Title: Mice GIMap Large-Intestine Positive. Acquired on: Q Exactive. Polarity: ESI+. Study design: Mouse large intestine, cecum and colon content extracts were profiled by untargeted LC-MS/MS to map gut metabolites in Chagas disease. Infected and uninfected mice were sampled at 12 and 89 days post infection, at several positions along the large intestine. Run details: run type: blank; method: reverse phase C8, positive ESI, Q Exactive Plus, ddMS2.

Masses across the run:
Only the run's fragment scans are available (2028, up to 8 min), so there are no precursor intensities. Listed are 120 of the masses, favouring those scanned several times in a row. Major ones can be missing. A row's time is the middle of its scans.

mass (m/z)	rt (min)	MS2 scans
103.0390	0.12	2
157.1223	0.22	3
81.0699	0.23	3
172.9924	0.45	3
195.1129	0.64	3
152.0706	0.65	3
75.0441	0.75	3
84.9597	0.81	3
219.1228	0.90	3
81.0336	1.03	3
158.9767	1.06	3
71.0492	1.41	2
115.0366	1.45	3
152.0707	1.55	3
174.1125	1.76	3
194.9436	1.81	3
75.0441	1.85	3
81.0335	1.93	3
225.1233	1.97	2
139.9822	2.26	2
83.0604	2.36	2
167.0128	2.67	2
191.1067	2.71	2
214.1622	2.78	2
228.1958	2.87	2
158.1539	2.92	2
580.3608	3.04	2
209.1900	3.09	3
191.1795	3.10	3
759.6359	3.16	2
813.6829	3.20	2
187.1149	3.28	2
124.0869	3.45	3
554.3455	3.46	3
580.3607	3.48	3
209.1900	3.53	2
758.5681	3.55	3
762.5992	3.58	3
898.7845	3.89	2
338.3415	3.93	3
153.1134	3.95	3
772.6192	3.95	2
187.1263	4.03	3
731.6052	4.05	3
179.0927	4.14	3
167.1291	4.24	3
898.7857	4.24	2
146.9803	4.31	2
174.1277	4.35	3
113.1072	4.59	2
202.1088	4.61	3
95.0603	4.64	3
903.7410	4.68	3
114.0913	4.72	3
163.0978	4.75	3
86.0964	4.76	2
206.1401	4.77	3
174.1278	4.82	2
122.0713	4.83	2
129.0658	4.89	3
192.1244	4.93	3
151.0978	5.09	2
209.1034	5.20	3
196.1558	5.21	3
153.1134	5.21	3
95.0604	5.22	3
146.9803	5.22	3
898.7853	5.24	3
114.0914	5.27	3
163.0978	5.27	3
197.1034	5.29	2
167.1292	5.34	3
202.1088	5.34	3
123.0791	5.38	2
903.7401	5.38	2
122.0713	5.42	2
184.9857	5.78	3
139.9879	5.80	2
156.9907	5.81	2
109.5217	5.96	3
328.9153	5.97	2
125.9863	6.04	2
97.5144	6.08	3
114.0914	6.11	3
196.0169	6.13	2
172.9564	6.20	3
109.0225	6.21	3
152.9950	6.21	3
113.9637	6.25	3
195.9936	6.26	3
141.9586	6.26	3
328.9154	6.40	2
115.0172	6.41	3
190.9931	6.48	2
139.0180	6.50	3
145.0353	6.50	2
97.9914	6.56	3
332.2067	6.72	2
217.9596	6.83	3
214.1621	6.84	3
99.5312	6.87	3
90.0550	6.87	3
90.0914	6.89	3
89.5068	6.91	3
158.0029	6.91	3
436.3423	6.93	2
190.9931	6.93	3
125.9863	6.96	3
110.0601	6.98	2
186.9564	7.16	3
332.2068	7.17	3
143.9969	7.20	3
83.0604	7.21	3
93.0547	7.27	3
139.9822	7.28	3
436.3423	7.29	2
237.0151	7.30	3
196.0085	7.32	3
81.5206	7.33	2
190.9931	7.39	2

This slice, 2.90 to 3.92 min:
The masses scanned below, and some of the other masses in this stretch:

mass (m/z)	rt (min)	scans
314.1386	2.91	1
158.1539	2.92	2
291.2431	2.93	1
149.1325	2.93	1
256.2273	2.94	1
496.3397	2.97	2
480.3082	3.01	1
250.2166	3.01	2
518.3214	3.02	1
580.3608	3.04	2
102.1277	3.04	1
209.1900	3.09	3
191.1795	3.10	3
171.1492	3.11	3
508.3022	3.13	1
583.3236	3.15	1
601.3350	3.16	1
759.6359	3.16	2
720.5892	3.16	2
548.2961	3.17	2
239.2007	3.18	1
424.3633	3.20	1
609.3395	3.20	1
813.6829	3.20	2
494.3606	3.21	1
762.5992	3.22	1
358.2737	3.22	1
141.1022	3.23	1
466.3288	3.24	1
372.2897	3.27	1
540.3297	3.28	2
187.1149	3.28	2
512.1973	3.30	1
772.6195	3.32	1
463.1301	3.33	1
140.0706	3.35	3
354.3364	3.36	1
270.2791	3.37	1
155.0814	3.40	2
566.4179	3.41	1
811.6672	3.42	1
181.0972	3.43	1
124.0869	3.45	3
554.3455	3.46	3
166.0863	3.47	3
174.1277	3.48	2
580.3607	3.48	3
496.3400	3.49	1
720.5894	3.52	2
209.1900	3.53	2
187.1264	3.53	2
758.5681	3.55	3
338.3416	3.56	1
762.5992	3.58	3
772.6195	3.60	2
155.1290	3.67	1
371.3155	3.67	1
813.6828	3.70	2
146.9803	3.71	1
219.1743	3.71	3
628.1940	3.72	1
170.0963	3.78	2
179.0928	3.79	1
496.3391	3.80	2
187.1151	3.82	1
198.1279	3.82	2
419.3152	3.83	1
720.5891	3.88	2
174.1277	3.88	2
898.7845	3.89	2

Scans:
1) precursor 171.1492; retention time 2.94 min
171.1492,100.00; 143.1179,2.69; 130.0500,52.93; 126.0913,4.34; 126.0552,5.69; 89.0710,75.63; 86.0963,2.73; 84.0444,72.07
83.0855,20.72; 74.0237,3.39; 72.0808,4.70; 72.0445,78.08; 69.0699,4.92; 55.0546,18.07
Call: Ion C9H19N2O+, likely [M+H]+ of C9H18N2O; structure open. Estimated probability 0.77.
Assigned peaks: 171.1492 C9H19N2O+ precursor | 126.0913 C7H12NO+ (loss of C2H7N) | 89.0710 C3H9N2O+ (loss of C6H10) | 84.0444 C4H6NO+ (loss of C5H13N) | 83.0855 C6H11+ (loss of C3H8N2O) | 72.0808 C4H10N+ (loss of C5H9NO) | 72.0445 C3H6NO+ (loss of C6H13N) | 69.0699 C5H9+ (loss of C4H10N2O) | 55.0546 C4H7+ (loss of C5H12N2O)
Chance of each structure for C9H18N2O [M+H]+: 3-Cyclohexyl-1,1-dimethylurea, CN(C)C(=O)NC1CCCCC1 0.41 | something else 0.59

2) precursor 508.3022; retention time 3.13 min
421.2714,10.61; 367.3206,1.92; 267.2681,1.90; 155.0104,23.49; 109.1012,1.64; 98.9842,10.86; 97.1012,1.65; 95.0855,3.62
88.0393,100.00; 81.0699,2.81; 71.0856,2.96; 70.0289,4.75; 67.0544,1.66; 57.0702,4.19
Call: Best ion formula, uncertain: C24H47NO8P+. Estimated probability 0.81. Class: Glycerophospholipids.
Assigned peaks: 421.2714 C21H42O6P+ (loss of C3H5NO2) | 155.0104 C3H8O5P+ | 98.9842 H4O4P+ | 88.0393 C3H6NO2+ | 70.0289 C3H4NO+ | 57.0702 C4H9+

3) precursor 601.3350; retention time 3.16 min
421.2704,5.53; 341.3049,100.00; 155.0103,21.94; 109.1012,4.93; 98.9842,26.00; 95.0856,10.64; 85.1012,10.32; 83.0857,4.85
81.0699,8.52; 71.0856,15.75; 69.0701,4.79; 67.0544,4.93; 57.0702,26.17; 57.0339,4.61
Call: Likely the lipid LPI 18:0 (C27H53O12P, [M+H]+). Estimated probability 0.77.
Assigned peaks: 421.2704 C21H42O6P+ (loss of C6H12O6) | 341.3049 C21H41O3+ | 155.0103 C3H8O5P+ | 109.1012 C8H13+ | 98.9842 H4O4P+ | 95.0856 C7H11+ | 85.1012 C6H13+ | 83.0857 C6H11+ | 81.0699 C6H9+ | 71.0856 C5H11+ | 69.0701 C5H9+ | 67.0544 C5H7+ | 57.0702 C4H9+ | 57.0339 C3H5O+

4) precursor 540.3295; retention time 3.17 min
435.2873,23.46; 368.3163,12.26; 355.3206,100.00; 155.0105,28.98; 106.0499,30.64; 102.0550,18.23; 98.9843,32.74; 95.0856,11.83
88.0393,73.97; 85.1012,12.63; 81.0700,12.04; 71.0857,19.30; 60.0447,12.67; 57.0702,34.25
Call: A weak lead: LPS 19:0, C25H50NO9P, [M+H]+. Estimated probability 0.63.
Assigned peaks: 435.2873 C22H44O6P+ (loss of C3H7NO3) | 368.3163 C22H42NO3+ (loss of C3H9O6P) | 355.3206 C22H43O3+ (loss of C3H8NO6P) | 155.0105 C3H8O5P+ | 106.0499 C3H8NO3+ | 102.0550 C4H8NO2+ | 98.9843 H4O4P+ | 95.0856 C7H11+ | 88.0393 C3H6NO2+ | 85.1012 C6H13+ | 81.0700 C6H9+ | 71.0857 C5H11+ | 60.0447 C2H6NO+ | 57.0702 C4H9+

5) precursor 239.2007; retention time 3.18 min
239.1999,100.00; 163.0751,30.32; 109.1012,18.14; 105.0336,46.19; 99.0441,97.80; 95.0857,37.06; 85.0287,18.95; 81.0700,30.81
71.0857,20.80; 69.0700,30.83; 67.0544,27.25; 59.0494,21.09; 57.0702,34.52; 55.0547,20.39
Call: Composition C15H27O2+; not identified further. Estimated probability 1.00.
Assigned peaks: 239.1999 C15H27O2+ precursor | 109.1012 C8H13+ (loss of C7H14O2) | 99.0441 C5H7O2+ (loss of C10H20) | 95.0857 C7H11+ (loss of C8H16O2) | 85.0287 C4H5O2+ (loss of C11H22) | 81.0700 C6H9+ (loss of C9H18O2) | 71.0857 C5H11+ (loss of C10H16O2) | 69.0700 C5H9+ (loss of C10H18O2) | 67.0544 C5H7+ (loss of C10H20O2) | 59.0494 C3H7O+ (loss of C12H20O) | 57.0702 C4H9+ (loss of C11H18O2) | 55.0547 C4H7+ (loss of C11H20O2)

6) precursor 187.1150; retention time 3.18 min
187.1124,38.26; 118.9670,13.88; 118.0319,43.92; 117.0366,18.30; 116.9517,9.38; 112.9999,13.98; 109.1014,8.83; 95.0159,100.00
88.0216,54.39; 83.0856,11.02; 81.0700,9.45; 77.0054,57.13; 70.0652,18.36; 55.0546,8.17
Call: Fragments with one fitting formula: 109.1014 C8H13+, 83.0856 C6H11+, 81.0700 C6H9+, 55.0546 C4H7+. Formula: undetermined. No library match.

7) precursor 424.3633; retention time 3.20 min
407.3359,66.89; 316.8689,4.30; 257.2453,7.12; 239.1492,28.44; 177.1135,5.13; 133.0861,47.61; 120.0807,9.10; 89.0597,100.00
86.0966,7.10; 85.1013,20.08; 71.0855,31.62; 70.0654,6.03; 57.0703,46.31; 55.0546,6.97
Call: Likely Laureth-5, CCCCCCCCCCCCOCCOCCOCCOCCOCCO or a close isomer (C22H46O6, [M+NH4]+). Estimated probability 0.75. Class: Organooxygen compounds.
Assigned peaks: 407.3359 C22H47O6+ (loss of NH3) | 239.1492 C10H23O6+ (loss of C12H27N) | 85.1013 C6H13+ | 71.0855 C5H11+ | 57.0703 C4H9+ | 55.0546 C4H7+

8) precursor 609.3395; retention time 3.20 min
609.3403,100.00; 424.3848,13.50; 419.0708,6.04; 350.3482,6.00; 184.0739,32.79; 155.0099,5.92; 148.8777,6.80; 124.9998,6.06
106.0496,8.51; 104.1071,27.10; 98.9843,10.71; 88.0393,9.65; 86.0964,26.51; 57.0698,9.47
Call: Fragments with one fitting formula: 106.0496 C3H8NO3+, 104.1071 C5H14NO+, 88.0393 C3H6NO2+, 86.0964 C5H12N+, 57.0698 C4H9+. Formula: undetermined. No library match.

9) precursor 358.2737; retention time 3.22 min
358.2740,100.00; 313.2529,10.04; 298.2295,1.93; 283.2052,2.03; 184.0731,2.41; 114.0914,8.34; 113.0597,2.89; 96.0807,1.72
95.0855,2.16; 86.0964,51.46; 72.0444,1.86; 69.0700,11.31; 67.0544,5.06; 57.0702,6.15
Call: Composition C23H36NO2+; not identified further. Estimated probability 0.98.
Assigned peaks: 358.2740 C23H36NO2+ precursor | 313.2529 C22H33O+ (loss of CH3NO) | 114.0914 C6H12NO+ | 113.0597 C6H9O2+ | 95.0855 C7H11+ | 86.0964 C5H12N+ | 69.0700 C5H9+ | 67.0544 C5H7+ | 57.0702 C4H9+

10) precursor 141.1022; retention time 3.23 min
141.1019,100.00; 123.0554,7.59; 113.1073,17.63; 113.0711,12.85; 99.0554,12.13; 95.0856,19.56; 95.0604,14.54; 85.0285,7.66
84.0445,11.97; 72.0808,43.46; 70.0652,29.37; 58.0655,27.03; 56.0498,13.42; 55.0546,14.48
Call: Composition C7H13N2O+; not identified further. Estimated probability 0.97.
Assigned peaks: 141.1019 C7H13N2O+ precursor | 113.1073 C6H13N2+ (loss of CO) | 113.0711 C5H9N2O+ (loss of C2H4) | 99.0554 C4H7N2O+ (loss of C3H6) | 95.0604 C5H7N2+ (loss of C2H6O) | 84.0445 C4H6NO+ (loss of C3H7N) | 72.0808 C4H10N+ (loss of C3H3NO) | 70.0652 C4H8N+ (loss of C3H5NO) | 58.0655 C3H8N+ (loss of C4H5NO) | 56.0498 C3H6N+ (loss of C4H7NO) | 55.0546 C4H7+ (loss of C3H6N2O)

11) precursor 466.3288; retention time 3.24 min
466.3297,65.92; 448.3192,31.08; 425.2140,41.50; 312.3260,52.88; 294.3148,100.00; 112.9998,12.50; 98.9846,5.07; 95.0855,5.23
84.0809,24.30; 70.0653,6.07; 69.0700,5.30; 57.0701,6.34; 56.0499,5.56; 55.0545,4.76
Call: A weak lead: LPE O-18:1, C23H48NO6P, [M+H]+. Estimated probability 0.64.
Assigned peaks: 466.3297 C23H49NO6P+ precursor | 448.3192 C23H47NO5P+ (loss of H2O) | 312.3260 C20H42NO+ (loss of C3H7O5P) | 294.3148 C20H40N+ (loss of C3H9O6P) | 112.9998 CH6O4P+ | 98.9846 H4O4P+ | 95.0855 C7H11+ | 84.0809 C5H10N+ | 70.0653 C4H8N+ | 69.0700 C5H9+ | 57.0701 C4H9+ | 56.0499 C3H6N+ | 55.0545 C4H7+

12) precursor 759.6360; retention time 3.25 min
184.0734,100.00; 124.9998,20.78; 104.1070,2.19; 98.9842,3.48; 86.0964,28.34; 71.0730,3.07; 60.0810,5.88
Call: Fragments are those of a sphingomyelin. Mass fits SM 38:1;O2, C43H87N2O6P, as [M+H]+.
Assigned peaks: 184.0734 C5H15NO4P+ | 124.9998 C2H6O4P+ | 86.0964 C5H12N+ | 60.0810 C3H10N+

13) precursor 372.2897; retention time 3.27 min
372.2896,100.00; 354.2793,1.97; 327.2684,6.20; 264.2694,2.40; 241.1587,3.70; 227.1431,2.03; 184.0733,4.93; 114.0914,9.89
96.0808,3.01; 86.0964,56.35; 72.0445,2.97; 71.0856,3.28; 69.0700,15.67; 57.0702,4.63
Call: Composition C24H38NO2+; not identified further. Estimated probability 0.99.
Assigned peaks: 372.2896 C24H38NO2+ precursor | 327.2684 C23H35O+ (loss of CH3NO) | 264.2694 C18H34N+ (loss of C6H4O2) | 241.1587 C17H21O+ (loss of C7H17NO) | 114.0914 C6H12NO+ | 96.0808 C6H10N+ | 86.0964 C5H12N+ | 72.0445 C3H6NO+ | 71.0856 C5H11+ | 69.0700 C5H9+ | 57.0702 C4H9+

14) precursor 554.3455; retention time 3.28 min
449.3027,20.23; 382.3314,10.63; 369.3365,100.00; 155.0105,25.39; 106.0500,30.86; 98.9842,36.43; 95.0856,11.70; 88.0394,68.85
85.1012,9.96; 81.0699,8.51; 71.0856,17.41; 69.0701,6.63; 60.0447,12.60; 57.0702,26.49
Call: [M+H]+ of LPS 20:0, C26H52NO9P. Estimated probability 0.95.
Assigned peaks: 449.3027 C23H46O6P+ (loss of C3H7NO3) | 382.3314 C23H44NO3+ (loss of C3H9O6P) | 369.3365 C23H45O3+ (loss of C3H8NO6P) | 155.0105 C3H8O5P+ | 106.0500 C3H8NO3+ | 98.9842 H4O4P+ | 95.0856 C7H11+ | 88.0394 C3H6NO2+ | 85.1012 C6H13+ | 81.0699 C6H9+ | 71.0856 C5H11+ | 69.0701 C5H9+ | 60.0447 C2H6NO+ | 57.0702 C4H9+

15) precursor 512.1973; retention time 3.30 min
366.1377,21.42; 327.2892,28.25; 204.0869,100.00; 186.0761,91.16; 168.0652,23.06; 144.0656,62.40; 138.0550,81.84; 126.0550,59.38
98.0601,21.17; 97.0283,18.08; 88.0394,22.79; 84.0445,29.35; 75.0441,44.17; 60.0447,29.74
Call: Ion C20H34NO14+, likely [M+H-H2O]+ of C20H35NO15; structure open. Estimated probability 0.93. Class: Organooxygen compounds.
Assigned peaks: 204.0869 C8H14NO5+ | 186.0761 C8H12NO4+ | 168.0652 C8H10NO3+ | 144.0656 C6H10NO3+ | 138.0550 C7H8NO2+ | 126.0550 C6H8NO2+ | 98.0601 C5H8NO+ | 97.0283 C5H5O2+ | 88.0394 C3H6NO2+ | 84.0445 C4H6NO+ | 75.0441 C3H7O2+ | 60.0447 C2H6NO+
Chance of each structure for C20H35NO15 [M+H-H2O]+: Glycan Le-X Trisaccharide, CC(=O)NC1C(O)OC(CO)C(OC2OC(CO)C(O)C(O)C2O)C1OC1OC(C)C(O)C(O)C1O 0.12 | globo-H, CC(=O)NC1C(O)OC(CO)C(O)C1OC1OC(CO)C(O)C(O)C1OC1OC(C)C(O)C(O)C1O 0.06 | Glycan Le-A Trisaccharide, CC(=O)NC1C(O)OC(CO)C(OC2OC(C)C(O)C(O)C2O)C1OC1OC(CO)C(O)C(O)C1O 0.03 | Glycan A-Trisaccharide, CC(=O)NC1C(OC2C(O)C(CO)OC(O)C2OC2OC(C)C(O)C(O)C2O)OC(CO)C(O)C1O 0.03 | something else 0.76

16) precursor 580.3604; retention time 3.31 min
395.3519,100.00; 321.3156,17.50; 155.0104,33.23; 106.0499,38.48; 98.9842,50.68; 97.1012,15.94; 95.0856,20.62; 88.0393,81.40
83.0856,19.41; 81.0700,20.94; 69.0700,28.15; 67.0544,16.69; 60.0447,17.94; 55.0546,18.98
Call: Ion C28H55NO9P+, likely [M+H]+ of C28H54NO9P; structure open. Estimated probability 0.99. Class: Glycerophospholipids.
Assigned peaks: 395.3519 C25H47O3+ (loss of C3H8NO6P) | 321.3156 C22H41O+ | 155.0104 C3H8O5P+ | 106.0499 C3H8NO3+ | 98.9842 H4O4P+ | 97.1012 C7H13+ | 95.0856 C7H11+ | 88.0393 C3H6NO2+ | 83.0856 C6H11+ | 81.0700 C6H9+ | 69.0700 C5H9+ | 67.0544 C5H7+ | 60.0447 C2H6NO+ | 55.0546 C4H7+

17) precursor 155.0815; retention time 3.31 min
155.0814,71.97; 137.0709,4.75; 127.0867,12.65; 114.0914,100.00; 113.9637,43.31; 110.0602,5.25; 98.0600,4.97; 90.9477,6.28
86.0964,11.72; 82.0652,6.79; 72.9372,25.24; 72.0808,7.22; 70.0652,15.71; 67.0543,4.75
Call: Composition C7H11N2O2+; not identified further. Much of the strong signal is not assigned to this ion.

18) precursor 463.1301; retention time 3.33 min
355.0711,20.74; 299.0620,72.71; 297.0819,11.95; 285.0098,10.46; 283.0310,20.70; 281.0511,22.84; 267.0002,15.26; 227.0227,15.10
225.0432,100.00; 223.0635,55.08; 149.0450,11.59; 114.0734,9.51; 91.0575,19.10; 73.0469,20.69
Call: [M+H-2H2O]+ of C23H25F3N2O5S; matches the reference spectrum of CC1CN(c2ccc(OC(F)(F)F)cc2)CC(C)N1S(=O)(=O)c1cccc2c1CC(C(=O)O)C2. A positional isomer or stereoisomer could give the same spectrum.
Assigned peaks: 299.0620 C16H9F2N2O2+ (loss of C7H13FOS) | 297.0819 C20H10FN2+ | 91.0575 C4H11S+

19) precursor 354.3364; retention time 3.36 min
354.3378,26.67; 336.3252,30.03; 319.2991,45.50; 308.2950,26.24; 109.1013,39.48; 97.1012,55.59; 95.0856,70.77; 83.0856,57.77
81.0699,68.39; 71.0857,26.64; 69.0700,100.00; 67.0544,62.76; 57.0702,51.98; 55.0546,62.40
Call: Composition C22H44NO2+; not identified further. Estimated probability 1.00.
Assigned peaks: 354.3378 C22H44NO2+ precursor | 336.3252 C22H42NO+ (loss of H2O) | 319.2991 C22H39O+ (loss of H2O + NH3) | 308.2950 C20H38NO+ (loss of C2H6O) | 109.1013 C8H13+ | 97.1012 C7H13+ | 95.0856 C7H11+ | 83.0856 C6H11+ | 81.0699 C6H9+ | 71.0857 C5H11+ | 69.0700 C5H9+ | 67.0544 C5H7+ | 57.0702 C4H9+ | 55.0546 C4H7+

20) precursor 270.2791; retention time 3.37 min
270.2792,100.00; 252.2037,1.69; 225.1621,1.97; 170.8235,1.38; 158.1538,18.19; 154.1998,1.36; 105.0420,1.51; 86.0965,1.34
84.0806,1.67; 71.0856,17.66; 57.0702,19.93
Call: Ion C17H36NO+, likely [M+H]+ of C17H35NO; structure open. Estimated probability 0.96.
Assigned peaks: 270.2792 C17H36NO+ precursor | 158.1538 C9H20NO+ (loss of C8H16) | 86.0965 C5H12N+ (loss of C12H24O) | 84.0806 C5H10N+ (loss of C12H26O) | 71.0856 C5H11+ (loss of C12H25NO) | 57.0702 C4H9+
Chance of each structure for C17H35NO [M+H]+: N,N-bis(2-ethylhexyl)formamide, CCCCC(CC)CN(C=O)CC(CC)CCCC 0.28 | N,N-dioctylformamide, CCCCCCCCN(C=O)CCCCCCCC 0.06 | N-octylnonanamide, CCCCCCCCNC(=O)CCCCCCCC 0.04 | something else 0.62

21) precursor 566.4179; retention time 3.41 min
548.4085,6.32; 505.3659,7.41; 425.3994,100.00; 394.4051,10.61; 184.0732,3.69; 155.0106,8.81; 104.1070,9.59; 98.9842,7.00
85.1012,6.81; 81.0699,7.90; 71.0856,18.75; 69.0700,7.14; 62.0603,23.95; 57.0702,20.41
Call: LPE 24:0, C29H60NO7P, [M+H]+; lysophosphatidylethanolamine by its class-specific fragments.
Assigned peaks: 548.4085 C29H59NO6P+ (loss of H2O) | 505.3659 C27H54O6P+ (loss of C2H7NO) | 425.3994 C27H53O3+ (loss of C2H8NO4P) | 394.4051 C26H52NO+ (loss of C3H9O6P) | 155.0106 C3H8O5P+ | 98.9842 H4O4P+ | 85.1012 C6H13+ | 81.0699 C6H9+ | 71.0856 C5H11+ | 69.0700 C5H9+ | 62.0603 C2H8NO+ | 57.0702 C4H9+

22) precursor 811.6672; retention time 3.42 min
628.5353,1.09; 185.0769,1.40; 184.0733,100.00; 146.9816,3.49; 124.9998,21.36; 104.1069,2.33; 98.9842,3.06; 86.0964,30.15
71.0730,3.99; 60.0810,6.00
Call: Likely the lipid SM 42:3;O2 (C47H91N2O6P, [M+H]+). Estimated probability 0.78.
Assigned peaks: 184.0733 C5H15NO4P+ | 124.9998 C2H6O4P+ | 86.0964 C5H12N+ | 60.0810 C3H10N+

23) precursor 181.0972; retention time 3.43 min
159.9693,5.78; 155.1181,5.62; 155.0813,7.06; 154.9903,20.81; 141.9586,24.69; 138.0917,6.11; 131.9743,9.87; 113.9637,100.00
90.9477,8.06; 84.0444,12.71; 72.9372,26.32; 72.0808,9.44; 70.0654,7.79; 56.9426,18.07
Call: Best ion formula, uncertain: C9H13N2O2+. The call may need more than this one scan. Much of the strong signal is not assigned to this ion.

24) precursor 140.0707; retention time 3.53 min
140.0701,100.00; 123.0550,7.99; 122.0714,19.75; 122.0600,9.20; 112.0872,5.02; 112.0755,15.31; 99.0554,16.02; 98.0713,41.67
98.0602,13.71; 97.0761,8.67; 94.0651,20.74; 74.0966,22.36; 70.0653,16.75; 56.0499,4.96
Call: Best ion formula, uncertain: C7H10NO2+.

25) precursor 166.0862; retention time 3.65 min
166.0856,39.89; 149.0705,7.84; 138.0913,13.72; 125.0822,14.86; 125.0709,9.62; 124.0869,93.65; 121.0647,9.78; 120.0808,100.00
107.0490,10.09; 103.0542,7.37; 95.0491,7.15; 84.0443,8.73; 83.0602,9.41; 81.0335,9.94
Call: Likely Phenylalanine, NC(Cc1ccccc1)C(=O)O (C9H11NO2, [M+H]+). Estimated probability 0.86. Class: Carboxylic acids and derivatives.
Assigned peaks: 166.0856 C9H12NO2+ precursor | 138.0913 C8H12NO+ (loss of CO) | 121.0647 C8H9O+ (loss of CH3NO) | 120.0808 C8H10N+ phenylalanine immonium | 107.0490 C7H7O+ (loss of C2H5NO) | 103.0542 C8H7+ (loss of CH5NO2) | 95.0491 C6H7O+ (loss of C3H5NO) | 84.0443 C4H6NO+ (loss of C5H6O) | 81.0335 C5H5O+ (loss of C4H7NO)
Chance of each structure for C9H11NO2 [M+H]+: Phenylalanine, NC(Cc1ccccc1)C(=O)O 0.86 | something else 0.14

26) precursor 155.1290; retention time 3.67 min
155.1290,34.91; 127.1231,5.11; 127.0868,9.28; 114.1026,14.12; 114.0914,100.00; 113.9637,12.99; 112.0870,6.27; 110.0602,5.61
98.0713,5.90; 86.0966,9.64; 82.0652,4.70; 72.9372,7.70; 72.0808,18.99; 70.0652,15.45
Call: Composition C7H15N4+; not identified further. A better scan would help confirm this.

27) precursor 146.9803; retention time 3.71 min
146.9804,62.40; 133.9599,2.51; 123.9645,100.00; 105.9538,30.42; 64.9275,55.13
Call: Likely inorganic or metal-containing ion. Estimated probability 0.80.

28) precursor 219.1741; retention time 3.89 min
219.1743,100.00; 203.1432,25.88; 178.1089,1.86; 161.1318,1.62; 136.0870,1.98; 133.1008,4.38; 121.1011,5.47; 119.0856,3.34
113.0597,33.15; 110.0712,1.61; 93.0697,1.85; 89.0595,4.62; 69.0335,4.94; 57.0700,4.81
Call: Composition C15H23O+; not identified further. Estimated probability 1.00.
Assigned peaks: 219.1743 C15H23O+ precursor | 203.1432 C14H19O+ (loss of CH4) | 161.1318 C12H17+ (loss of C3H6O) | 133.1008 C10H13+ (loss of C5H10O) | 121.1011 C9H13+ (loss of C6H10O) | 119.0856 C9H11+ (loss of C6H12O) | 93.0697 C7H9+ (loss of C8H14O) | 69.0335 C4H5O+ (loss of C11H18) | 57.0700 C4H9+ (loss of C11H14O)

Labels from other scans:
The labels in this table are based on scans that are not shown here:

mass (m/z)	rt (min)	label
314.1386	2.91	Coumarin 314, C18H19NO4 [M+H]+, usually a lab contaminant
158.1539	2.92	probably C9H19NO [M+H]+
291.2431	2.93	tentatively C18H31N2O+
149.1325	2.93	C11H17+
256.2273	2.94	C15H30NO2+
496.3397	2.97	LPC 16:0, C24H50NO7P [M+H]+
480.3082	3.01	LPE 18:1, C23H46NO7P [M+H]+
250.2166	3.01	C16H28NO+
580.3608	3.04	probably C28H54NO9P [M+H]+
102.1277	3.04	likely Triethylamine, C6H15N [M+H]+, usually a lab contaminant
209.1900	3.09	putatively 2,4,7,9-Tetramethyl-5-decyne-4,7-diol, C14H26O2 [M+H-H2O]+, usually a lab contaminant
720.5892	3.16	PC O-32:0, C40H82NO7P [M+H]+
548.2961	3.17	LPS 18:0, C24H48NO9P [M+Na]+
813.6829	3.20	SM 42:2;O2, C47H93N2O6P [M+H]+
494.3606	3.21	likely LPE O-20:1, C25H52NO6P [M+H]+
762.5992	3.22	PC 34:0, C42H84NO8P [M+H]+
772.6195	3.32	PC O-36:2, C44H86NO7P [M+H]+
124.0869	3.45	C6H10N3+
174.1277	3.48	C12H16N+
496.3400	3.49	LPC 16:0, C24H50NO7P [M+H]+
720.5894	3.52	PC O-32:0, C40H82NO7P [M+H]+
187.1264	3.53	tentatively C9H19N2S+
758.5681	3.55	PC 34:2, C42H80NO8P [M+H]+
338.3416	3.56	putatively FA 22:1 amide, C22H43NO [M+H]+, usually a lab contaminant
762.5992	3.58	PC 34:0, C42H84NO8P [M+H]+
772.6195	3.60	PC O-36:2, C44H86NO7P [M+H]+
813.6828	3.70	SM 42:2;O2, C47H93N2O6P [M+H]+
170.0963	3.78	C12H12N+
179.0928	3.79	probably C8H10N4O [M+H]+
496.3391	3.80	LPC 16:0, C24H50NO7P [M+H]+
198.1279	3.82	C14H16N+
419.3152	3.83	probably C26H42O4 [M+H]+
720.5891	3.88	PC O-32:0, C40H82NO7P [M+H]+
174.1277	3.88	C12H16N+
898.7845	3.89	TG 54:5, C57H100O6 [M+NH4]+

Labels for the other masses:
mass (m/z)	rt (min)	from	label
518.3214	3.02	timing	probably [M+Na]+ of the molecule that gives 496.3397 (LPC 16:0)
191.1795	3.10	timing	probably [M+H-2H2O]+ of the molecule that gives 209.1900 (putatively 2,4,7,9-Tetramethyl-5-decyne-4,7-diol), usually a lab contaminant
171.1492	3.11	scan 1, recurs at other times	probably C9H18N2O [M+H]+ (perhaps background, or a peak's tail)
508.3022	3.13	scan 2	tentatively C24H47NO8P+
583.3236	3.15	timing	probably [M+H-H2O]+ of the molecule that gives 601.3350 (likely LPI 18:0)
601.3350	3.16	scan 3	likely LPI 18:0, C27H53O12P [M+H]+
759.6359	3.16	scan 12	SM 38:1;O2, C43H87N2O6P [M+H]+
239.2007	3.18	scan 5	C15H27O2+
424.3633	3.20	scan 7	likely Laureth-5 or an isomer, C22H46O6 [M+NH4]+, usually a lab contaminant
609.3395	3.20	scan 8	no label
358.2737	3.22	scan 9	C23H36NO2+
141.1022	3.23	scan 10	C7H13N2O+
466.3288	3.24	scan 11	tentatively LPE O-18:1, C23H48NO6P [M+H]+
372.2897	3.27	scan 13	C24H38NO2+
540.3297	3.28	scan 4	tentatively LPS 19:0, C25H50NO9P [M+H]+
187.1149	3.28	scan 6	no label
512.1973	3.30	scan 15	probably C20H35NO15 [M+H-H2O]+
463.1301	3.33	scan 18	putatively CC1CN(c2ccc(OC(F)(F)F)cc2)CC(C)N1S(=O)(=O)c1cccc2c1CC(C(=O)O)C2, C23H25F3N2O5S [M+H-2H2O]+
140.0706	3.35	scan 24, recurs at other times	tentatively C7H10NO2+ (perhaps background, or a peak's tail)
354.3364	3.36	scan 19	C22H44NO2+
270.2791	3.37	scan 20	probably C17H35NO [M+H]+
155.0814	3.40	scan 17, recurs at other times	probably C7H11N2O2+ (the spectrum may be mixed) (perhaps background, or a peak's tail)
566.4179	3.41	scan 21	LPE 24:0, C29H60NO7P [M+H]+
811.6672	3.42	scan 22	likely SM 42:3;O2, C47H91N2O6P [M+H]+
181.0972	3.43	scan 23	tentatively C9H13N2O2+ (the spectrum may be mixed)
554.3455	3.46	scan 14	LPS 20:0, C26H52NO9P [M+H]+
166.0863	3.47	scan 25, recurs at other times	likely Phenylalanine, C9H11NO2 [M+H]+ (perhaps background, or a peak's tail)
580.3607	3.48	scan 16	probably C28H54NO9P [M+H]+
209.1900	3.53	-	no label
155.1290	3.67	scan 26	probably C7H15N4+
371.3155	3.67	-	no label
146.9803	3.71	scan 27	probably an inorganic or metal-containing ion
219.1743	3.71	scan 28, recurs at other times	C15H23O+ (perhaps background, or a peak's tail)
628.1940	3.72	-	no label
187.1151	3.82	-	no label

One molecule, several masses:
- At 2.97 min, 2 masses probably come from one molecule, LPC 16:0 (C24H50NO7P): 496.3397 [M+H]+ and 518.3214 [M+Na]+.
- At 3.09 min, 2 masses probably come from one molecule, putatively 2,4,7,9-Tetramethyl-5-decyne-4,7-diol (C14H26O2), usually a lab contaminant: 209.1900 [M+H-H2O]+ and 191.1795 [M+H-2H2O]+.
- At 3.16 min, 2 masses probably come from one molecule, likely LPI 18:0 (C27H53O12P): 601.3350 [M+H]+ and 583.3236 [M+H-H2O]+.